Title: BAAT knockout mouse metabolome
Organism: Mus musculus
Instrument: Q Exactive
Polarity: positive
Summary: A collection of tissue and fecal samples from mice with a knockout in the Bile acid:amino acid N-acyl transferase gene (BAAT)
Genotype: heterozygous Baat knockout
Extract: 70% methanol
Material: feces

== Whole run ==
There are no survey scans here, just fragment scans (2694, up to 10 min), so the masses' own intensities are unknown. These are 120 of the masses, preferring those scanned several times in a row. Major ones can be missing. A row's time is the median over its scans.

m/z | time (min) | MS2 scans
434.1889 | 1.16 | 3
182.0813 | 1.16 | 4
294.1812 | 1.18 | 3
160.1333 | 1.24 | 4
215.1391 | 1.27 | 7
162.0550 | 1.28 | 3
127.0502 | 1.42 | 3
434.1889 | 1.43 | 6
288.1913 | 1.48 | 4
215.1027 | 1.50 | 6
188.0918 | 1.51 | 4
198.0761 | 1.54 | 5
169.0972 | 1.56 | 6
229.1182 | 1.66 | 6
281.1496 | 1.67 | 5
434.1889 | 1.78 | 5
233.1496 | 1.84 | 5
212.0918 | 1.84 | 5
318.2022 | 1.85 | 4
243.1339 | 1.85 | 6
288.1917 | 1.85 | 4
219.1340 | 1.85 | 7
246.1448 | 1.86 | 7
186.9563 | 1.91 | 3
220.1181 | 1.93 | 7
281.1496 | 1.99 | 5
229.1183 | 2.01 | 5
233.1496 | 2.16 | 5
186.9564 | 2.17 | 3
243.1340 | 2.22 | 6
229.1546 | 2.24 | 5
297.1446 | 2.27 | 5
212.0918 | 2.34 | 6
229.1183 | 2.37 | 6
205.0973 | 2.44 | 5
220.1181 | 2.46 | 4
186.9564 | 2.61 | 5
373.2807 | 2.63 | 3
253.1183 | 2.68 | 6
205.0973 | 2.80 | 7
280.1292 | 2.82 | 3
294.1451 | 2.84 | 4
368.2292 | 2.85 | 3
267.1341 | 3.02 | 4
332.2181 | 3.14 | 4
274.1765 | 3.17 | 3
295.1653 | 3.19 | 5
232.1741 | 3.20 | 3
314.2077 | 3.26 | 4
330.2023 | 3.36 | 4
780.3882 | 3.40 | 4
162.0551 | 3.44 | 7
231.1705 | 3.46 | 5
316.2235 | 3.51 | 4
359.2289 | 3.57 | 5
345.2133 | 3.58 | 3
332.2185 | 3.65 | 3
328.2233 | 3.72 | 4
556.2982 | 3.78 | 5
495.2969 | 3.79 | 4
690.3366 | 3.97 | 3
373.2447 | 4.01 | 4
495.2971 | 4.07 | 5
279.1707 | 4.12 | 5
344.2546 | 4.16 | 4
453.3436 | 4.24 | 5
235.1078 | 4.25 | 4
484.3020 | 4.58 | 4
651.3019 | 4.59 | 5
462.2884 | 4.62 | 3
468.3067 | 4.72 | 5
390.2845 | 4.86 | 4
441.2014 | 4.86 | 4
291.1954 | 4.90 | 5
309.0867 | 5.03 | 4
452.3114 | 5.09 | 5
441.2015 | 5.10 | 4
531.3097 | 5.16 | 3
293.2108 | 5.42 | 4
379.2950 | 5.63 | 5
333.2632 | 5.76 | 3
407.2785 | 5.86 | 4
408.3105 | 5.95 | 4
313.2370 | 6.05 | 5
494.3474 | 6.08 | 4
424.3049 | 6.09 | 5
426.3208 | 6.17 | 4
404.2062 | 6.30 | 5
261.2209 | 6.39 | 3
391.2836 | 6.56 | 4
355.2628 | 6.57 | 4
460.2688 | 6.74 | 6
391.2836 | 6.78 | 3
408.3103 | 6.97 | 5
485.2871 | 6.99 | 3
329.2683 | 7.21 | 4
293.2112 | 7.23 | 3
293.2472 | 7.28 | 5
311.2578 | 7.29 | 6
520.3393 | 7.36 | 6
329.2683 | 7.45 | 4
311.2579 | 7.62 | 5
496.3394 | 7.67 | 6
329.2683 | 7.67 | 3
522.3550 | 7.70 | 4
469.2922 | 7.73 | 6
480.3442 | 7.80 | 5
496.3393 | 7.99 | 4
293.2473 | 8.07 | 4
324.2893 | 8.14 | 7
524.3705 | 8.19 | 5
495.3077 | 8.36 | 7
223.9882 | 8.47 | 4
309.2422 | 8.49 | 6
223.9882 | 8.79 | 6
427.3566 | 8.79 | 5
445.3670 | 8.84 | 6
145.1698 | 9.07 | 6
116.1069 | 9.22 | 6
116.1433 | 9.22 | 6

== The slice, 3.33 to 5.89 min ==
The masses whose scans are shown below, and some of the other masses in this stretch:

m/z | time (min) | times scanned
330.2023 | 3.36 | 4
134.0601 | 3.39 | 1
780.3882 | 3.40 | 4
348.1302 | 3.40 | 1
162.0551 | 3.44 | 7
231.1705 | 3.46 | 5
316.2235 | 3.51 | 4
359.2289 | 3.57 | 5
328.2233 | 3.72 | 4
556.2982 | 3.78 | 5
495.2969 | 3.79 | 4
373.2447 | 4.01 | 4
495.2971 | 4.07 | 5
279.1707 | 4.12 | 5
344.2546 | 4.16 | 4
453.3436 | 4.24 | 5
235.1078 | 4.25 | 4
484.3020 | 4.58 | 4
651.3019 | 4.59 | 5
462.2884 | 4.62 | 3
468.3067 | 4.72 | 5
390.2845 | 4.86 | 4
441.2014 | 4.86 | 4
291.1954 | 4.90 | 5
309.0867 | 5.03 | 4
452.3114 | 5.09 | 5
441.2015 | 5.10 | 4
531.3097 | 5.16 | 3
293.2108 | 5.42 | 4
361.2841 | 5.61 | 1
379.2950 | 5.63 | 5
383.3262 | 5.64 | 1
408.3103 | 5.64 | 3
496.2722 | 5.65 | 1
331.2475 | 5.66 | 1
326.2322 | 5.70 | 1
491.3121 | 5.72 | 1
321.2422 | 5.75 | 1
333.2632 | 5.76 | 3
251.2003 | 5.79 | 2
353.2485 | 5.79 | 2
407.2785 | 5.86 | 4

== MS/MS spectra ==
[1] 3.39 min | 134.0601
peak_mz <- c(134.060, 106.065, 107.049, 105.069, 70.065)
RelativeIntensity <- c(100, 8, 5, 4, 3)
Ion C8H8NO+, likely [M+H]+ of C8H7NO; structure open. Confidence 0.84.
Possible structures for C8H7NO [M+H]+ (probability): 1,2-dihydrocyclopenta[c]pyridin-7-one, O=C1C=CC2=C1CNC=C2, p=11%; 2,3-dihydroindol-7-one, O=C1C=CC=C2CCN=C12, p=9%; 4-Hydroxyphenylacetonitrile, N#CCc1ccc(O)cc1, p=8%; 2H-isoindol-5-ol, Oc1ccc2c[nH]cc2c1, p=6%; something else, p=66%
Peak formulas, by exact mass: 134.060 C8H8NO+ precursor; 107.049 C7H7O+; 106.065 C7H8N+

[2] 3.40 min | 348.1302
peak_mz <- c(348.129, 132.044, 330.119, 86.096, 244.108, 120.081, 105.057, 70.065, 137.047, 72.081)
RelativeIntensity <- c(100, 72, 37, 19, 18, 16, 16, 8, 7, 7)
Best ion formula, uncertain: C15H18N5O5+. This ion alone may not settle the call. Confidence 0.88.
Peak formulas, by exact mass: 348.129 C15H18N5O5+ precursor; 330.119 C15H16N5O4+; 244.108 C13H14N3O2+; 137.047 C5H5N4O+; 132.044 C8H6NO+; 120.081 C8H10N+; 105.057 C7H7N+•; 86.096 C5H12N+; 72.081 C4H10N+; 70.065 C4H8N+

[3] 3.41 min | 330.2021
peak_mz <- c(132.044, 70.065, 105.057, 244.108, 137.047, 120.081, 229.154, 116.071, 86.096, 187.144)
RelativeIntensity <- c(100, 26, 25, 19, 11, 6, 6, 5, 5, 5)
Ion C15H28N3O5+, likely [M+H]+ of C15H27N3O5; structure open. Confidence 0.95. Class: Carboxylic acids and derivatives.
Possible structures for C15H27N3O5 [M+H]+ (probability): Thr-Leu-Pro, CC(C)CC(NC(=O)C(N)C(C)O)C(=O)N1CCCC1C(=O)O, p=9%; Thr-Ile-Pro, CCC(C)C(NC(=O)C(N)C(C)O)C(=O)N1CCCC1C(=O)O, p=9%; something else, p=82%
Peak formulas, by exact mass: 229.154 C11H21N2O3+; 187.144 C9H19N2O2+; 137.047 C7H7NO2+•; 132.044 C8H6NO+; 120.081 C8H10N+; 116.071 C5H10NO2+; 105.057 C7H7N+•; 86.096 C5H12N+; 70.065 C4H8N+

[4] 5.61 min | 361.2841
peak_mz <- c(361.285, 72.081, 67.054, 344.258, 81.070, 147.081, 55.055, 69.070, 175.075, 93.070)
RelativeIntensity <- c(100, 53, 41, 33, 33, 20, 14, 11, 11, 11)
Best ion formula, uncertain: C22H37N2O2+. Confidence 0.52.
Peak formulas, by exact mass: 361.285 C22H37N2O2+ precursor; 344.258 C22H34NO2+; 175.075 C11H11O2+; 147.081 C10H11O+; 93.070 C7H9+; 81.070 C6H9+; 72.081 C4H10N+; 69.070 C5H9+; 67.054 C5H7+; 55.055 C4H7+

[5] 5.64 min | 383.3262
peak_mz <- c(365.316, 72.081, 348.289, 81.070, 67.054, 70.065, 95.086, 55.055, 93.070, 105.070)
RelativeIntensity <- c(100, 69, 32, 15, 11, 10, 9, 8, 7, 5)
Ion C22H43N2O3+, likely [M+H]+ of C22H42N2O3; structure open. Confidence 0.99.
Peak formulas, by exact mass: 365.316 C22H41N2O2+; 348.289 C22H38NO2+; 105.070 C8H9+; 95.086 C7H11+; 93.070 C7H9+; 81.070 C6H9+; 72.081 C4H10N+; 70.065 C4H8N+; 67.054 C5H7+; 55.055 C4H7+

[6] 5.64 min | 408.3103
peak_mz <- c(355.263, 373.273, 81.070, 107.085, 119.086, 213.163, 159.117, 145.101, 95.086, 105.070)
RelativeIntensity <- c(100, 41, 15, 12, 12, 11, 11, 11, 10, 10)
Composition C24H42NO4+; not identified further. Confidence 1.00. Class: Steroids and steroid derivatives.
Peak formulas, by exact mass: 373.273 C24H37O3+; 355.263 C24H35O2+; 213.163 C16H21+; 159.117 C12H15+; 145.101 C11H13+; 119.086 C9H11+; 107.085 C8H11+; 105.070 C8H9+; 95.086 C7H11+; 81.070 C6H9+

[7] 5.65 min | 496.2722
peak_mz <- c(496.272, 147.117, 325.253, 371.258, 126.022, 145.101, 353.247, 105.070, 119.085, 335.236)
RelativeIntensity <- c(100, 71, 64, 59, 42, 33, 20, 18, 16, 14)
Composition C26H42NO6S+; not identified further. Confidence 1.00. Class: Steroids and steroid derivatives.
Peak formulas, by exact mass: 496.272 C26H42NO6S+ precursor; 371.258 C24H35O3+; 353.247 C24H33O2+; 335.236 C24H31O+; 325.253 C23H33O+; 147.117 C11H15+; 145.101 C11H13+; 126.022 C2H8NO3S+; 119.085 C9H11+; 105.070 C8H9+

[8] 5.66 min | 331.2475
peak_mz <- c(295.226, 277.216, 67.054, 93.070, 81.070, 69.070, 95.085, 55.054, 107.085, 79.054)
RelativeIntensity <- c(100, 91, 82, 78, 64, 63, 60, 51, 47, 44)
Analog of FA 18:2;O; mass difference +34.0055, +H2O2. Formula C18H34O5, [M+H]+. The scaffold is a hypothesis.
Peak formulas, by exact mass: 295.226 C18H31O3+; 277.216 C18H29O2+; 107.085 C8H11+; 95.085 C7H11+; 93.070 C7H9+; 81.070 C6H9+; 79.054 C6H7+; 69.070 C5H9+; 67.054 C5H7+; 55.054 C4H7+

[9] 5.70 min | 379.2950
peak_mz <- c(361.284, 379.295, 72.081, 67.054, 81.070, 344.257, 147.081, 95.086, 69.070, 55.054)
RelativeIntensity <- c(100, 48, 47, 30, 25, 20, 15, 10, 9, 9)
Ion C22H39N2O3+, likely [M+H]+ of C22H38N2O3; structure open. Confidence 0.73.
Peak formulas, by exact mass: 379.295 C22H39N2O3+ precursor; 361.284 C22H37N2O2+; 344.257 C22H34NO2+; 147.081 C10H11O+; 95.086 C7H11+; 81.070 C6H9+; 72.081 C4H10N+; 69.070 C5H9+; 67.054 C5H7+; 55.054 C4H7+

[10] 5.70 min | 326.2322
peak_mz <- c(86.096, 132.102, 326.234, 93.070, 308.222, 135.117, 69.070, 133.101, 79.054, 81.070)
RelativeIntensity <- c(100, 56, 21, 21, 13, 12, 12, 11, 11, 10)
Ion C18H32NO4+, likely [M+H]+ of C18H31NO4; structure open. Confidence 0.70.
Possible structures for C18H31NO4 [M+H]+ (probability): N-<9,10-dihydrojasmonoyl>-(S)-isoleucine, CCCCCC1C(=O)CCC1CC(=O)NC(C(=O)O)C(C)CC, p=21%; something else, p=79%
Peak formulas, by exact mass: 326.234 C18H32NO4+ precursor; 308.222 C18H30NO3+; 135.117 C10H15+; 133.101 C10H13+; 132.102 C6H14NO2+; 93.070 C7H9+; 86.096 C5H12N+; 81.070 C6H9+; 79.054 C6H7+; 69.070 C5H9+

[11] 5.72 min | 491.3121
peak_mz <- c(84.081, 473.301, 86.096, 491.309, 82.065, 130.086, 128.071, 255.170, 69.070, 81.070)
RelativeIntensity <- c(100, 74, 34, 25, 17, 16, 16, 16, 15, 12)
Composition C27H43N2O6+; not identified further. Confidence 0.97.
Peak formulas, by exact mass: 491.309 C27H43N2O6+ precursor; 473.301 C27H41N2O5+; 255.170 C13H23N2O3+; 130.086 C6H12NO2+; 128.071 C6H10NO2+; 86.096 C5H12N+; 84.081 C5H10N+; 82.065 C5H8N+; 81.070 C6H9+; 69.070 C5H9+

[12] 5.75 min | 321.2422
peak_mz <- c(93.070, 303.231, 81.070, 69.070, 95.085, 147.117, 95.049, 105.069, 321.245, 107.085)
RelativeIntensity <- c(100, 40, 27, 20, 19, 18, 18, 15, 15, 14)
Composition C20H33O3+; not identified further. Confidence 1.00.
Peak formulas, by exact mass: 321.245 C20H33O3+ precursor; 303.231 C20H31O2+; 147.117 C11H15+; 107.085 C8H11+; 105.069 C8H9+; 95.085 C7H11+; 95.049 C6H7O+; 93.070 C7H9+; 81.070 C6H9+; 69.070 C5H9+

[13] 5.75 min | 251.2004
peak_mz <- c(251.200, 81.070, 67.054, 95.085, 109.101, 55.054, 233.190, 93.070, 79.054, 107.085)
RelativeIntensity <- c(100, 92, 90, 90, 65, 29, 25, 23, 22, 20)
Composition C16H27O2+; not identified further. Confidence 1.00. Class: Fatty Acyls.
Peak formulas, by exact mass: 251.200 C16H27O2+ precursor; 233.190 C16H25O+; 109.101 C8H13+; 107.085 C8H11+; 95.085 C7H11+; 93.070 C7H9+; 81.070 C6H9+; 79.054 C6H7+; 67.054 C5H7+; 55.054 C4H7+

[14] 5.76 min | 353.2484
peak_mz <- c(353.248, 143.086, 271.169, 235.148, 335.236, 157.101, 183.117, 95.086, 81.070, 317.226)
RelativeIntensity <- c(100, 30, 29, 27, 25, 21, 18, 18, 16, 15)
Composition C24H33O2+; not identified further. Possibly formed in the source. Confidence 0.99.
Peak formulas, by exact mass: 353.248 C24H33O2+ precursor; 335.236 C24H31O+; 317.226 C24H29+; 271.169 C18H23O2+; 235.148 C18H19+; 183.117 C14H15+; 157.101 C12H13+; 143.086 C11H11+; 95.086 C7H11+; 81.070 C6H9+

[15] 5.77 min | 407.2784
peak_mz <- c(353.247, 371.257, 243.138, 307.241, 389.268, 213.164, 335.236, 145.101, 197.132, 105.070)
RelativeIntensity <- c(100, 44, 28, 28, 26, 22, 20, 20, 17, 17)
Level 2: 3-alpha-7-beta-12-keto | C24H38O5 | [M+H]+ | CC(CCC(=O)O)C1CCC2C3C(O)CC4CC(O)CCC4(C)C3CC(=O)C12C.
Peak formulas, by exact mass: 389.268 C24H37O4+; 371.257 C24H35O3+; 353.247 C24H33O2+; 335.236 C24H31O+; 307.241 C23H31+; 213.164 C16H21+; 197.132 C15H17+; 145.101 C11H13+; 105.070 C8H9+

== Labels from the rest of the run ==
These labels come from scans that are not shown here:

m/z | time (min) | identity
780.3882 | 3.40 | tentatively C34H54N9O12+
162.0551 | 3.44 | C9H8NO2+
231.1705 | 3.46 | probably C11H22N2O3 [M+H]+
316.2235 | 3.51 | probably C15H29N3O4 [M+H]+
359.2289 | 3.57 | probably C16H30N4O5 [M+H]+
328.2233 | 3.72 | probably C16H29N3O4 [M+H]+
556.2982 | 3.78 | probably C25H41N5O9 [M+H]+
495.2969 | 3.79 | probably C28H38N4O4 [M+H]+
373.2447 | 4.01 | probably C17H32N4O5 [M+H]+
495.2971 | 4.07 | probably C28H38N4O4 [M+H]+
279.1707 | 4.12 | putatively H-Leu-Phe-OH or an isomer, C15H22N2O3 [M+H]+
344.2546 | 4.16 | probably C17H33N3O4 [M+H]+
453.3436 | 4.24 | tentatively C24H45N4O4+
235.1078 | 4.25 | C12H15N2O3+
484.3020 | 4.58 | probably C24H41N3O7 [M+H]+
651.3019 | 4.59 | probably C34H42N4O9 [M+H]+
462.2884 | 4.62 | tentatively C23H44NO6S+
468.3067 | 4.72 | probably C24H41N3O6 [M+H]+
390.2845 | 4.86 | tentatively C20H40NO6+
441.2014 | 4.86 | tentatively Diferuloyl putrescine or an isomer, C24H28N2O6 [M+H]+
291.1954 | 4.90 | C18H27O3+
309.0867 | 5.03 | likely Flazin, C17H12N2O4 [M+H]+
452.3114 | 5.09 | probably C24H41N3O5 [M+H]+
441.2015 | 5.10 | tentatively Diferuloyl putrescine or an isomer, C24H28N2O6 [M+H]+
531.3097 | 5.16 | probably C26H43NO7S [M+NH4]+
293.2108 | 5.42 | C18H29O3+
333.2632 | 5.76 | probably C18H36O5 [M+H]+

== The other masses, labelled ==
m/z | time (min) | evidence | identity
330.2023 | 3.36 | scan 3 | probably C15H27N3O5 [M+H]+
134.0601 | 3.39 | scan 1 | probably C8H7NO [M+H]+
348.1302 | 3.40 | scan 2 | tentatively C15H18N5O5+
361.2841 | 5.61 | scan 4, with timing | probably [M+H-H2O]+ of the molecule that gives 379.2950 (C22H38N2O3)
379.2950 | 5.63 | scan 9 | probably C22H38N2O3 [M+H]+
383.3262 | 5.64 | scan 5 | probably C22H42N2O3 [M+H]+
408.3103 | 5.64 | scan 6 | C24H42NO4+
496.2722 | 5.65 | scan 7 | C26H42NO6S+
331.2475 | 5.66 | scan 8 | probably C18H34O5 [M+H]+
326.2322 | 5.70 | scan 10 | probably C18H31NO4 [M+H]+
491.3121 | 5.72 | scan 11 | C27H43N2O6+
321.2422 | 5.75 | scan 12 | C20H33O3+
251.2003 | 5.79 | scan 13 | C16H27O2+
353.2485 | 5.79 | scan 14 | C24H33O2+
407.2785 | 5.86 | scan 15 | putatively 3-alpha-7-beta-12-keto, C24H38O5 [M+H]+

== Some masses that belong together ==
- At 5.63 min, 2 masses probably come from one molecule, C22H38N2O3: 379.2950 [M+H]+ and 361.2841 [M+H-H2O]+.